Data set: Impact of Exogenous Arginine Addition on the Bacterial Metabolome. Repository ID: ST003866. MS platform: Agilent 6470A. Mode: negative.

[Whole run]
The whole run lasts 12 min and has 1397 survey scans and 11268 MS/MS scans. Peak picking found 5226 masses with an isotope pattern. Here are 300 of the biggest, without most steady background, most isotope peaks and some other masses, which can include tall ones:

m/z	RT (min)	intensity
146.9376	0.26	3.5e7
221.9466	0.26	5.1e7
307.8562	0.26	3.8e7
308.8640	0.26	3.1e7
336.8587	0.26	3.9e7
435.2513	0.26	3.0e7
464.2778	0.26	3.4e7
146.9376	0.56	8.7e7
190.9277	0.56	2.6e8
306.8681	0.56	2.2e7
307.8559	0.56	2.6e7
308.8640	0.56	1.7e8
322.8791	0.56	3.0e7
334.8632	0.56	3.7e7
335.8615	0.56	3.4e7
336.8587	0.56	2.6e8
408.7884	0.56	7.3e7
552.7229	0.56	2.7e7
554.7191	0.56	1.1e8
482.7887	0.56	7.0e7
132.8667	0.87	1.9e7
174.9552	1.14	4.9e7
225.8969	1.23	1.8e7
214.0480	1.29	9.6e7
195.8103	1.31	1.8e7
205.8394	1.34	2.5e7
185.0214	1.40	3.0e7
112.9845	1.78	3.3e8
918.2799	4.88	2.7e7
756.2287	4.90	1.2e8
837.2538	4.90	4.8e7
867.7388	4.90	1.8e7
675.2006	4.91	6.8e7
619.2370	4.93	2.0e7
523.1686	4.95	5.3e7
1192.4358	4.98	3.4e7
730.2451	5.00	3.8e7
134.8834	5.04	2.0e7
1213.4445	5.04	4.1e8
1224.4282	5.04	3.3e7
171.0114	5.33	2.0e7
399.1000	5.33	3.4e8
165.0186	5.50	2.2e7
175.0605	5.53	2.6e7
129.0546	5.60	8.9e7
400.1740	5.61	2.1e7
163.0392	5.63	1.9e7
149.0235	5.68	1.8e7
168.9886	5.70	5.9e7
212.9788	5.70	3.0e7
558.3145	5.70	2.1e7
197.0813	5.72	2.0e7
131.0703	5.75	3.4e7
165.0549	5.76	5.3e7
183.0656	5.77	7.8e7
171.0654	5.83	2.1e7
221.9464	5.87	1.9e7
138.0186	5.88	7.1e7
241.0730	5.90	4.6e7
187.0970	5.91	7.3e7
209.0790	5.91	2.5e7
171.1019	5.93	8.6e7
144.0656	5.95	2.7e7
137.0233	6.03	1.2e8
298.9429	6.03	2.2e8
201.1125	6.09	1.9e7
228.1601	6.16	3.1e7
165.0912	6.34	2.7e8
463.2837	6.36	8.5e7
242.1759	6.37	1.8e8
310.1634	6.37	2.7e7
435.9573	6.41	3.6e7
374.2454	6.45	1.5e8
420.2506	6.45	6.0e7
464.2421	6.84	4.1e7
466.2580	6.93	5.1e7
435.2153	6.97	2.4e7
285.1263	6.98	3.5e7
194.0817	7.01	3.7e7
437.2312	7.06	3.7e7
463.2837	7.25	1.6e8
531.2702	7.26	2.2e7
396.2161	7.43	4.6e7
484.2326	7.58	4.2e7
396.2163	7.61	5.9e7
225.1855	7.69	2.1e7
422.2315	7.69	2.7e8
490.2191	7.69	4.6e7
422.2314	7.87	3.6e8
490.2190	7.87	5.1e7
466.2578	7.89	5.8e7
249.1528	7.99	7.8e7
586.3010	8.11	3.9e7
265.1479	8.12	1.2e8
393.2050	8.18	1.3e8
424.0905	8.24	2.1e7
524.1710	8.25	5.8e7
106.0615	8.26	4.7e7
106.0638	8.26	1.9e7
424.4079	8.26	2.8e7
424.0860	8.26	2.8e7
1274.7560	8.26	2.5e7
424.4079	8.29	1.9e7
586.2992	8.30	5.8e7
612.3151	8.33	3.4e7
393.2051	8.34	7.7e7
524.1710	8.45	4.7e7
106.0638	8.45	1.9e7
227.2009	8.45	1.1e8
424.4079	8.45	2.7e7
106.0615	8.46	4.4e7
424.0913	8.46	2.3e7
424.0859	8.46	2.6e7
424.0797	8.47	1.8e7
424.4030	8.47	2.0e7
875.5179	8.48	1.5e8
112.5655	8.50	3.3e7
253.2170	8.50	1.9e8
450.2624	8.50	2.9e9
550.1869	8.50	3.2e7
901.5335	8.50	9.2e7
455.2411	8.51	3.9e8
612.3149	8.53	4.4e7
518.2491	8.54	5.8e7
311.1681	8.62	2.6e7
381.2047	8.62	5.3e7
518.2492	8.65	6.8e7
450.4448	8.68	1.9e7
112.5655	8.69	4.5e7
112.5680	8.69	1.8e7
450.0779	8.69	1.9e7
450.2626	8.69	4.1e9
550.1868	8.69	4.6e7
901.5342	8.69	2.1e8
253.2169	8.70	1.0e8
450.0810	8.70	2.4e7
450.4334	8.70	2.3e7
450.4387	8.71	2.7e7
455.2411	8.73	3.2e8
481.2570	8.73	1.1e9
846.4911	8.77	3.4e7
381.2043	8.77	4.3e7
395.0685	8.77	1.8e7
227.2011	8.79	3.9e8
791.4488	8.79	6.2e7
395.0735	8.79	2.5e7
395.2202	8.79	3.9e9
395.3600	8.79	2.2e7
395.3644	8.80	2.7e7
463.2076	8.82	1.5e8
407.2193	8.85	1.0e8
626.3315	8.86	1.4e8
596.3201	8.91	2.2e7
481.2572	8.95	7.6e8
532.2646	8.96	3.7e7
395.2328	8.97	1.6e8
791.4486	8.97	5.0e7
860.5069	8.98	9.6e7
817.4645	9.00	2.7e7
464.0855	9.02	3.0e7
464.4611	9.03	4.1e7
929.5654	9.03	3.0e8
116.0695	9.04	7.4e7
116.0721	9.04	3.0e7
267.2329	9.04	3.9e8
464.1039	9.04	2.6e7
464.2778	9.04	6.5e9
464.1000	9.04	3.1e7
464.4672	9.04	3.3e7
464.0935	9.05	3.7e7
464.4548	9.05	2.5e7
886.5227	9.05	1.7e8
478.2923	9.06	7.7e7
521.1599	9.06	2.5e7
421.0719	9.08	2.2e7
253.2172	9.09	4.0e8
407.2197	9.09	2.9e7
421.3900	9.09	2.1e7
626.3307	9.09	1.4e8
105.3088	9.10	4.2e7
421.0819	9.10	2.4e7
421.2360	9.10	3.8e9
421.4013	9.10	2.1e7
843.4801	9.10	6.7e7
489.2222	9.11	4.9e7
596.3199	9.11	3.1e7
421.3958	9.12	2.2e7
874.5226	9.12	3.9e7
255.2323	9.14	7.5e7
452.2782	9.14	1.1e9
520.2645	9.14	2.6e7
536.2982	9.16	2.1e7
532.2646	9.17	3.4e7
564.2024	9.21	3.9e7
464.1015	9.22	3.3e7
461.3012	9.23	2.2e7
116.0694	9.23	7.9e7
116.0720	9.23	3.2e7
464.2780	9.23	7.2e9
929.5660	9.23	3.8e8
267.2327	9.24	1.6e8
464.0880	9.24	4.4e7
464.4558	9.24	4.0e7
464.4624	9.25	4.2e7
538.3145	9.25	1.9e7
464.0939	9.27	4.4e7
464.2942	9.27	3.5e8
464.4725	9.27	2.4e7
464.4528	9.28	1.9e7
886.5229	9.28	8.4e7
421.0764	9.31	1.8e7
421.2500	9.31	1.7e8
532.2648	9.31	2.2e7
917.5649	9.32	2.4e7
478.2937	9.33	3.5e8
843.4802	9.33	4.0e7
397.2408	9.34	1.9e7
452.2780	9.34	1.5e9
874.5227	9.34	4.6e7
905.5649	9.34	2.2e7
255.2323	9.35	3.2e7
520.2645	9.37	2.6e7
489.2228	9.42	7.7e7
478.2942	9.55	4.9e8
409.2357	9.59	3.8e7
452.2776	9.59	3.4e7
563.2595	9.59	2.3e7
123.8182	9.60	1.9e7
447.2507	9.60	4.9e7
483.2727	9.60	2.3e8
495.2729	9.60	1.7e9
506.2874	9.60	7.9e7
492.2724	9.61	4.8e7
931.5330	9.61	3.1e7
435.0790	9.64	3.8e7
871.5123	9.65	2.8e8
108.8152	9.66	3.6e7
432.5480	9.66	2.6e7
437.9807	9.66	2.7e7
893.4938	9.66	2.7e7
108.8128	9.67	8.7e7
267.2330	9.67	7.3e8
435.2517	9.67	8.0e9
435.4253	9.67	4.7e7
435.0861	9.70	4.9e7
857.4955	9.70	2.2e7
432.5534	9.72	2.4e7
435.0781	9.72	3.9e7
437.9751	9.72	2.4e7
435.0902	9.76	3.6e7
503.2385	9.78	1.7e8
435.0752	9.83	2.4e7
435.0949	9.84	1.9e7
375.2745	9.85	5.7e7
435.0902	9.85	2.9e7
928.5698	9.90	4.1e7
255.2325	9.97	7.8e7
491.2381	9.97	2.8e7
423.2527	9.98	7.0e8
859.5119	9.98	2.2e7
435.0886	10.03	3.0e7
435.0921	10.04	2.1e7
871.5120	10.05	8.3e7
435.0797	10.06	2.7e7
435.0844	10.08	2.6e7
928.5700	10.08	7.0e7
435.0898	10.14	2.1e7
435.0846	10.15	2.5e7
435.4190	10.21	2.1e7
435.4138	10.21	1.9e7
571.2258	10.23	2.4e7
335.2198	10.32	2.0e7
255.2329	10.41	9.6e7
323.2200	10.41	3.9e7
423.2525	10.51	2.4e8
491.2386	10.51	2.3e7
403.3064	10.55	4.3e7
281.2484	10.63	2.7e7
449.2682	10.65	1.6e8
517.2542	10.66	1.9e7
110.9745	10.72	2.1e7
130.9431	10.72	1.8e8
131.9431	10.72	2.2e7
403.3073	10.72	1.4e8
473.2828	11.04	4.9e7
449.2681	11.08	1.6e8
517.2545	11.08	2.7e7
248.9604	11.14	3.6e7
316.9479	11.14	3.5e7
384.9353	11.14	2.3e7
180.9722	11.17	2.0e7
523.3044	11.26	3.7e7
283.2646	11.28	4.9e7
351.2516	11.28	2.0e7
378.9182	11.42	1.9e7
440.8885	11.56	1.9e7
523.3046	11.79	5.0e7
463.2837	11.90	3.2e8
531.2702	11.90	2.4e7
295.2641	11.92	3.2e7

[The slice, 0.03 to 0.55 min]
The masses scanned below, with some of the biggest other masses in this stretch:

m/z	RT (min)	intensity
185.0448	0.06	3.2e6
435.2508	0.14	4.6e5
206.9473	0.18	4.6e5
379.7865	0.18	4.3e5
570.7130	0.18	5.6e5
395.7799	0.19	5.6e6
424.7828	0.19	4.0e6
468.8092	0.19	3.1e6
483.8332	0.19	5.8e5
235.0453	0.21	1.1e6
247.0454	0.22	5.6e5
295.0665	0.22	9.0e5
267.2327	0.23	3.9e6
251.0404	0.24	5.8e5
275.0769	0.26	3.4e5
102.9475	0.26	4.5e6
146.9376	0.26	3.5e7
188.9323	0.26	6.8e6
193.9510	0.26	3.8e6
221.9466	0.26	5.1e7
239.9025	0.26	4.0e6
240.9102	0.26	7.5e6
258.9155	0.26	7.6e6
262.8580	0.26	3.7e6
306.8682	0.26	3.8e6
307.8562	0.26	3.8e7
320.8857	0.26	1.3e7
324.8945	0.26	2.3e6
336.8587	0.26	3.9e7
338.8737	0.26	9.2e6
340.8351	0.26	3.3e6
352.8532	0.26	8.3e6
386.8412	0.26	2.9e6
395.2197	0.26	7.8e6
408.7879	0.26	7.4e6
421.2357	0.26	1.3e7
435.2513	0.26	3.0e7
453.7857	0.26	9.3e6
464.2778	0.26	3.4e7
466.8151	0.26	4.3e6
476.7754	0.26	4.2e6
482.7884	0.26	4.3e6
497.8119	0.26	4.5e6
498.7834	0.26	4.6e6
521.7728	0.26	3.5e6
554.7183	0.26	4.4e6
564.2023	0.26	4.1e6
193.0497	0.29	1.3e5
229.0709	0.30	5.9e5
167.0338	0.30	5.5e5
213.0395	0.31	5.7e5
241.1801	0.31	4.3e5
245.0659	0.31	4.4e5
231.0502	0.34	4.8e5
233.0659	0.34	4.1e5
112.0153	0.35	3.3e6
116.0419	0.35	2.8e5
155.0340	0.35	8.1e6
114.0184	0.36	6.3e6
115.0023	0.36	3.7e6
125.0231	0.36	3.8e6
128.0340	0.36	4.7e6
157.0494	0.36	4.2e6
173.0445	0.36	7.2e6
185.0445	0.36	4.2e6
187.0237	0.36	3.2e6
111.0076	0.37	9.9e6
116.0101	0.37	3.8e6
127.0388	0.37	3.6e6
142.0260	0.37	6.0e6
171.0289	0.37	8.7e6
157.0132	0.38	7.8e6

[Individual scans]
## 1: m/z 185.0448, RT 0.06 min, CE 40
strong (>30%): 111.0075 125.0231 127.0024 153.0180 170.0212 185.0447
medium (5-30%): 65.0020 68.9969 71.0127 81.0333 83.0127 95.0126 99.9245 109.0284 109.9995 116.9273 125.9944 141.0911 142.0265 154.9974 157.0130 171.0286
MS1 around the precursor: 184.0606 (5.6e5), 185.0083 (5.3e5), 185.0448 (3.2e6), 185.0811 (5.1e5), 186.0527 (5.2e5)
Tentative composition C8H9O5-.
Peak assignments: m/z 65.0020 C4HO-; m/z 68.9969 C3HO2-; m/z 71.0127 C3H3O2-; m/z 81.0333 C5H5O-; m/z 83.0127 C4H3O2-; m/z 95.0126 C5H3O2-; m/z 109.0284 C6H5O2-; m/z 111.0075 C5H3O3-; m/z 125.0231 C6H5O3-; m/z 127.0024 C5H3O4-; m/z 142.0265 C6H6O4-•; m/z 153.0180 C7H5O4-; m/z 157.0130 C6H5O5-; m/z 170.0212 C7H6O5-•; m/z 171.0286 C7H7O5-; m/z 185.0447 precursor

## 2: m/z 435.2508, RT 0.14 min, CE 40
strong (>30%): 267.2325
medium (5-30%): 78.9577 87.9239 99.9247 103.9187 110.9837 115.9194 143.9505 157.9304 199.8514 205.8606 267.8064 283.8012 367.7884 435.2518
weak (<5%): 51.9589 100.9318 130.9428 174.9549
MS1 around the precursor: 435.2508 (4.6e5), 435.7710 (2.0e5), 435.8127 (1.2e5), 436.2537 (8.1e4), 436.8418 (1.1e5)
Likely formula C21H41O7P ([M-H]-, ion C21H40O7P-). Class: Glycerophospholipids.
Peak assignments: m/z 78.9577 O3P-; m/z 110.9837 CH4O4P-; m/z 267.2325 C17H31O2-; m/z 435.2518 precursor
Possible structures for C21H41O7P [M-H]- (probability): CCCCCCCC=CCCCCCCCC(=O)OCC(O)COP(=O)(O)OC (in silico) (16%); none of these (84%)

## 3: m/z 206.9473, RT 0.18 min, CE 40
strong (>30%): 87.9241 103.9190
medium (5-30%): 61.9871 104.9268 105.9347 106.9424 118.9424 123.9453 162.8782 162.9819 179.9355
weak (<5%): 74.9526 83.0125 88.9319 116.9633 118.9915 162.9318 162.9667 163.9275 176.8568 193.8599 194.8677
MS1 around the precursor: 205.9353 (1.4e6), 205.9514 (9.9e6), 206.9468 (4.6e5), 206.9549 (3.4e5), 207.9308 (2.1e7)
Reads as inorganic or metal-containing ion. The spectrum may be mixed.

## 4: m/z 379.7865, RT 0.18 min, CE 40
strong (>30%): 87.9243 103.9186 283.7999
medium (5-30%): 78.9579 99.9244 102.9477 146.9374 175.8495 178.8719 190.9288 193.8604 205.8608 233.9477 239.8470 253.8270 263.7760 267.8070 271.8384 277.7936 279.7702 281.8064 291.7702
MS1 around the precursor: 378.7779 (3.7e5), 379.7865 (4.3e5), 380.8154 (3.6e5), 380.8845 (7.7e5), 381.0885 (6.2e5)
Reads as inorganic or metal-containing ion. The spectrum may be mixed.

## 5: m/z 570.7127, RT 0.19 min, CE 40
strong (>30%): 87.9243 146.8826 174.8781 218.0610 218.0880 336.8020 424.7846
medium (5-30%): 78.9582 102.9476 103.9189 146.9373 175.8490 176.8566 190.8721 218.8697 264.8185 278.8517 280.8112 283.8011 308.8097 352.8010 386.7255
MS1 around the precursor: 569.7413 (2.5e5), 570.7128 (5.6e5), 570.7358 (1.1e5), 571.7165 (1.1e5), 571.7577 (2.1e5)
Reads as inorganic or metal-containing ion.

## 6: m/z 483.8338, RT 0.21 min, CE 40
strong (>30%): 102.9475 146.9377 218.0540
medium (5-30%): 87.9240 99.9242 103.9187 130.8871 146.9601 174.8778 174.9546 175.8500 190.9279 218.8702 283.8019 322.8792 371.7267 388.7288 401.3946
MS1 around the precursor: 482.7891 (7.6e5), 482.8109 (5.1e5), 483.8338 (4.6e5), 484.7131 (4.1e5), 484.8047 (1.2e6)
Reads as inorganic or metal-containing ion. The spectrum may be mixed.

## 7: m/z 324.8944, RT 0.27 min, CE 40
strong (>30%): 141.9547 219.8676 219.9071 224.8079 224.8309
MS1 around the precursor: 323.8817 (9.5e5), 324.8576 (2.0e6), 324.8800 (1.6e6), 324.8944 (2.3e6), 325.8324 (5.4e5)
Reads as inorganic or metal-containing ion. The spectrum may be mixed.

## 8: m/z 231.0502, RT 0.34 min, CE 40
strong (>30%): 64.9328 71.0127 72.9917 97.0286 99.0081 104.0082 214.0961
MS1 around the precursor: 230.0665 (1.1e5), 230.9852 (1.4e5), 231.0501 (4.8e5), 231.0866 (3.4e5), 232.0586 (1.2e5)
Tentative composition C9H11O7-. This scan alone may not settle the call. The spectrum may be mixed.
Peak assignments: m/z 71.0127 C3H3O2-; m/z 72.9917 C2HO3-; m/z 97.0286 C5H5O2-; m/z 99.0081 C4H3O3-

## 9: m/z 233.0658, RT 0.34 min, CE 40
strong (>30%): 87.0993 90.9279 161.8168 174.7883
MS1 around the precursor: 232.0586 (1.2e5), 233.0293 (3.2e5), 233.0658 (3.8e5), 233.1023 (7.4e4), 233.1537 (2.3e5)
Tentative composition C9H13O7-. This scan alone may not settle the call. The spectrum may be mixed.

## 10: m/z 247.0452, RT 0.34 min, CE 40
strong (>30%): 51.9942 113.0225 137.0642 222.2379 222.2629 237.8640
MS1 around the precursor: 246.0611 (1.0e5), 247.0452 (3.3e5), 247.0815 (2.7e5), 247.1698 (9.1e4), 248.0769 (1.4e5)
Tentative composition C9H11O8-. Another ion of the same compound would help confirm this. The spectrum may be mixed.

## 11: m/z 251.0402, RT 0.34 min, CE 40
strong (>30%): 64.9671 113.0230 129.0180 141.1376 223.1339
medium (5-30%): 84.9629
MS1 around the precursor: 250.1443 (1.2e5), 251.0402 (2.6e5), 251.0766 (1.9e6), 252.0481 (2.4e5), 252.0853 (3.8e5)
Reads as inorganic or metal-containing ion. This scan alone may not settle the call. The spectrum may be mixed.

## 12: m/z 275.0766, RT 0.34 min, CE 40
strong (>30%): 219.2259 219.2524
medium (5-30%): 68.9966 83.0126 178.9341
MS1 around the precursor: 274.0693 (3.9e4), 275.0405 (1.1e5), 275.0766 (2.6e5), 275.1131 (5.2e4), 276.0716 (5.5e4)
Composition C11H15O8-; not identified further. This scan alone may not settle the call. Some main peaks are unassigned, so the spectrum may be mixed.

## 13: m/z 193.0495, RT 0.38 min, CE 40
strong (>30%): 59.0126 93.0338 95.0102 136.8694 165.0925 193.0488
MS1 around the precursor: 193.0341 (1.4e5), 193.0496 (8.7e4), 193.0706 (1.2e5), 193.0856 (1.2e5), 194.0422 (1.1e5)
Tentative composition C10H9O4-. The spectrum may be mixed.
Peak assignments: m/z 59.0126 C2H3O2-; m/z 93.0338 C6H5O-; m/z 193.0488 precursor

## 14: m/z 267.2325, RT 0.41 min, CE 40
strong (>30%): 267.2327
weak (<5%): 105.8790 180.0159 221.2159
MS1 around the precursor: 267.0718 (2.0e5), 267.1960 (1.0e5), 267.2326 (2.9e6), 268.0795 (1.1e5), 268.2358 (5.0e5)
Tentative composition C17H31O2-. This scan alone may not settle the call.

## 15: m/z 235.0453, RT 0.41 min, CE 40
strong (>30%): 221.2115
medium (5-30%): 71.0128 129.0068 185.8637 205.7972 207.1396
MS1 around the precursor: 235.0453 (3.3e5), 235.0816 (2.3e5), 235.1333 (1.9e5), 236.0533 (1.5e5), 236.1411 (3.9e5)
Tentative composition C8H11O8-. Another ion of the same compound would help confirm this. The spectrum may be mixed.

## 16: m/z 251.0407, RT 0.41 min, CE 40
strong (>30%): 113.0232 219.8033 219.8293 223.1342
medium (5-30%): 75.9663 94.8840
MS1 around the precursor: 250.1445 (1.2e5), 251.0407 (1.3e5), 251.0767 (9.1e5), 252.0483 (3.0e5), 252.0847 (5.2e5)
Reads as inorganic or metal-containing ion. The spectrum may be mixed.

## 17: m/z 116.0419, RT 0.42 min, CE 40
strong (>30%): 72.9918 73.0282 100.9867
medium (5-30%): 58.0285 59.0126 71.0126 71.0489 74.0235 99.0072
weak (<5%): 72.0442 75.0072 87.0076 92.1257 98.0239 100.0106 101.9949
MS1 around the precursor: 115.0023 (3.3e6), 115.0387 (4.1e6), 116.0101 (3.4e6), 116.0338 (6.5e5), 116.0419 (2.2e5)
Formula: undetermined. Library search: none. The spectrum may be mixed.

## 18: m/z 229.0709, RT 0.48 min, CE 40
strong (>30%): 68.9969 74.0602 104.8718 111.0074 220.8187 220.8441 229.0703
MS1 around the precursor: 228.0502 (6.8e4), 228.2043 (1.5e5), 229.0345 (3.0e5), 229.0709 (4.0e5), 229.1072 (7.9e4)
Tentative composition C10H13O6-. This scan alone may not settle the call. Some main peaks are unassigned, so the spectrum may be mixed. The spectrum may be mixed.

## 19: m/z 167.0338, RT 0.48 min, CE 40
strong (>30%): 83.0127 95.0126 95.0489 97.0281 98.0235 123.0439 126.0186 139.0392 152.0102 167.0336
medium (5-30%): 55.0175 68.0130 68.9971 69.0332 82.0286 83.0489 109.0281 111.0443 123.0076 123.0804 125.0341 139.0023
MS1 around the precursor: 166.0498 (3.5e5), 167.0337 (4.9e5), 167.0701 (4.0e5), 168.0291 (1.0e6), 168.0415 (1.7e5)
Tentative composition C8H7O4-. The spectrum may be mixed.
Peak assignments: m/z 55.0175 C3H3O-; m/z 68.9971 C3HO2-; m/z 69.0332 C4H5O-; m/z 83.0127 C4H3O2-; m/z 83.0489 C5H7O-; m/z 95.0126 C5H3O2-; m/z 95.0489 C6H7O-; m/z 97.0281 C5H5O2-; m/z 109.0281 C6H5O2-; m/z 111.0443 C6H7O2-; m/z 123.0439 C7H7O2-; m/z 139.0392 C7H7O3-; m/z 152.0102 C7H4O4-•; m/z 167.0336 precursor

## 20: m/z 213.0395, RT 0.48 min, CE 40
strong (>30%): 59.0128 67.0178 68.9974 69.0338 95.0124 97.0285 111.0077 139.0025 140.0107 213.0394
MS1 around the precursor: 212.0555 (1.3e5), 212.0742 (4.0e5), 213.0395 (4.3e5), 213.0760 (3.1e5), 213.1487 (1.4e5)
Tentative composition C9H9O6-. The spectrum may be mixed.
Peak assignments: m/z 59.0128 C2H3O2-; m/z 67.0178 C4H3O-; m/z 68.9974 C3HO2-; m/z 69.0338 C4H5O-; m/z 95.0124 C5H3O2-; m/z 97.0285 C5H5O2-; m/z 111.0077 C5H3O3-; m/z 140.0107 C6H4O4-•; m/z 213.0394 precursor

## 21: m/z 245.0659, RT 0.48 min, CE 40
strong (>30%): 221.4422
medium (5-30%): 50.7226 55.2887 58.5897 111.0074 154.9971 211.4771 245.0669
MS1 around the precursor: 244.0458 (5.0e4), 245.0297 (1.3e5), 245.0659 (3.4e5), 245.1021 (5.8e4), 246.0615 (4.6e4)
Tentative composition C10H13O7-. Another ion of the same compound would help confirm this. Some main peaks are unassigned, so the spectrum may be mixed.

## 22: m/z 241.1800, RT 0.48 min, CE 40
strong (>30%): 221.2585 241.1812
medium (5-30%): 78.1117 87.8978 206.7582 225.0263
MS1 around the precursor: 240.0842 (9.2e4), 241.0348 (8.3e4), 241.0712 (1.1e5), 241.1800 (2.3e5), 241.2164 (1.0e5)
Tentative composition C14H25O3-. This scan alone may not settle the call. The spectrum may be mixed.

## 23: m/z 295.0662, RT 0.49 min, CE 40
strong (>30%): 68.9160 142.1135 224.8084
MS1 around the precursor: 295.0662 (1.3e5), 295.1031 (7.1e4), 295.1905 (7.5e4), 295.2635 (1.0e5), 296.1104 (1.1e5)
Tentative composition C10H15O10-. Another ion of the same compound would help confirm this. The spectrum may be mixed.

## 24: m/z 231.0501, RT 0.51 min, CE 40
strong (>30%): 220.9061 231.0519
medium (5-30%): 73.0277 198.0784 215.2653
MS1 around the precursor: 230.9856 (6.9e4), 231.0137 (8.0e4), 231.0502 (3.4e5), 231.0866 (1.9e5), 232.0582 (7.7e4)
Tentative composition C9H11O7-. This scan alone may not settle the call. Some main peaks are unassigned, so the spectrum may be mixed. The spectrum may be mixed.

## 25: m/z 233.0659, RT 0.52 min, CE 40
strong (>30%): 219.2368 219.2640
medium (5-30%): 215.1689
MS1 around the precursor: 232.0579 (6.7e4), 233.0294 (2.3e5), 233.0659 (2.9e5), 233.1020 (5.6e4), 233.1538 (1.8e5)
Tentative composition C9H13O7-. This scan alone may not settle the call. The spectrum may be mixed.

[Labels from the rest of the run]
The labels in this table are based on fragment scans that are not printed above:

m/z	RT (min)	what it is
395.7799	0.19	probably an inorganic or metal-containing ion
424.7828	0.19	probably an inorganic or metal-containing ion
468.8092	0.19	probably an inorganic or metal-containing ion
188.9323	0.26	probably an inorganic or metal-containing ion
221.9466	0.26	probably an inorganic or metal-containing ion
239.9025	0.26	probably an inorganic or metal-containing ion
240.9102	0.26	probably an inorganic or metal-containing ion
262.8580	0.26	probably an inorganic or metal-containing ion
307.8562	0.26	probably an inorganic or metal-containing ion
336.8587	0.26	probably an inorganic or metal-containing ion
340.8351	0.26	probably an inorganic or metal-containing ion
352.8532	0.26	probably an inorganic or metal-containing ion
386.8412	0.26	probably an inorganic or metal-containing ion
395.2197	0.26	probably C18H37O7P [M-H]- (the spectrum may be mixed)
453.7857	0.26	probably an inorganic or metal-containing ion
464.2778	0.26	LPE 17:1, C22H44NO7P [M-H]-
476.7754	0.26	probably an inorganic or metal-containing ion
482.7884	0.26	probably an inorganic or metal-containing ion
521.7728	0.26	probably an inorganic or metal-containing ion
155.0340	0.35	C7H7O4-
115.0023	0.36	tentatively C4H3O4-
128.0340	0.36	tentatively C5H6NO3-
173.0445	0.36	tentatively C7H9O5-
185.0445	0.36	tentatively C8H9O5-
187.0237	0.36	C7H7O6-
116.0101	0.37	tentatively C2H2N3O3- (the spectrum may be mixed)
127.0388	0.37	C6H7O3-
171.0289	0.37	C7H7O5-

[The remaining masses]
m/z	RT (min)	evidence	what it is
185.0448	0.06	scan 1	tentatively C8H9O5-
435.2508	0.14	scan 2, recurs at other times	probably C21H41O7P [M-H]- (perhaps background, or a peak's tail)
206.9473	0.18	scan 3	probably an inorganic or metal-containing ion
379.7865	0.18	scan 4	probably an inorganic or metal-containing ion
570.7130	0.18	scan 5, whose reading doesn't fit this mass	unlabelled
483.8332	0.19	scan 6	probably an inorganic or metal-containing ion
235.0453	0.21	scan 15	tentatively C8H11O8- (the spectrum may be mixed)
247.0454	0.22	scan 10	tentatively C9H11O8- (the spectrum may be mixed)
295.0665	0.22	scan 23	tentatively C10H15O10- (the spectrum may be mixed)
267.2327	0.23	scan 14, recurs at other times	tentatively C17H31O2- (perhaps background, or a peak's tail)
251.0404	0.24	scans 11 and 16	probably an inorganic or metal-containing ion
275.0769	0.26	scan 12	probably C11H15O8- (the spectrum may be mixed)
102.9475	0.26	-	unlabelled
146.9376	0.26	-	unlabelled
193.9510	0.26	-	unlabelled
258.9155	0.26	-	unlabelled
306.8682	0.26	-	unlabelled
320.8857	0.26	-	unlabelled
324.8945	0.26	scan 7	probably an inorganic or metal-containing ion
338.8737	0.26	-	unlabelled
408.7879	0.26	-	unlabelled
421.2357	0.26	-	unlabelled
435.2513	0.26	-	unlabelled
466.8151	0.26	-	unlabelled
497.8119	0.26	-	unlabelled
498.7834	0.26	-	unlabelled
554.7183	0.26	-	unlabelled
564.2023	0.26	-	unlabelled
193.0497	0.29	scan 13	tentatively C10H9O4- (the spectrum may be mixed)
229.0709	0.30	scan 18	tentatively C10H13O6- (the spectrum may be mixed)
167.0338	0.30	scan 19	tentatively C8H7O4- (the spectrum may be mixed)
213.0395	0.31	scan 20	tentatively C9H9O6- (the spectrum may be mixed)
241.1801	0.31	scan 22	tentatively C14H25O3- (the spectrum may be mixed)
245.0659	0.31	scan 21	tentatively C10H13O7- (the spectrum may be mixed)
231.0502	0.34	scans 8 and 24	tentatively C9H11O7- (the spectrum may be mixed)
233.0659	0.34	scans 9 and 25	tentatively C9H13O7- (the spectrum may be mixed)
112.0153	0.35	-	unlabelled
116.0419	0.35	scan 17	unlabelled
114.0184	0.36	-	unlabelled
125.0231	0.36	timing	probably [M-H]- of the molecule that gives 185.0445 (tentatively C6H6O3)
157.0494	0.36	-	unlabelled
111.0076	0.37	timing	probably [M-H]- of the molecule that gives 171.0289 (C5H4O3)
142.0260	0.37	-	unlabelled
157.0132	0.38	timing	probably [M+HCOO]- of the molecule that gives 171.0289 (C5H4O3)

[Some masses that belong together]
- At 0.36 min, 2 masses probably come from one molecule, C6H6O3: 185.0445 [M+CH3COO]- and 125.0231 [M-H]-.
- At 0.37 min, 3 masses probably come from one molecule, C5H4O3: 171.0289 [M+CH3COO]-, 111.0076 [M-H]- and 157.0132 [M+HCOO]-.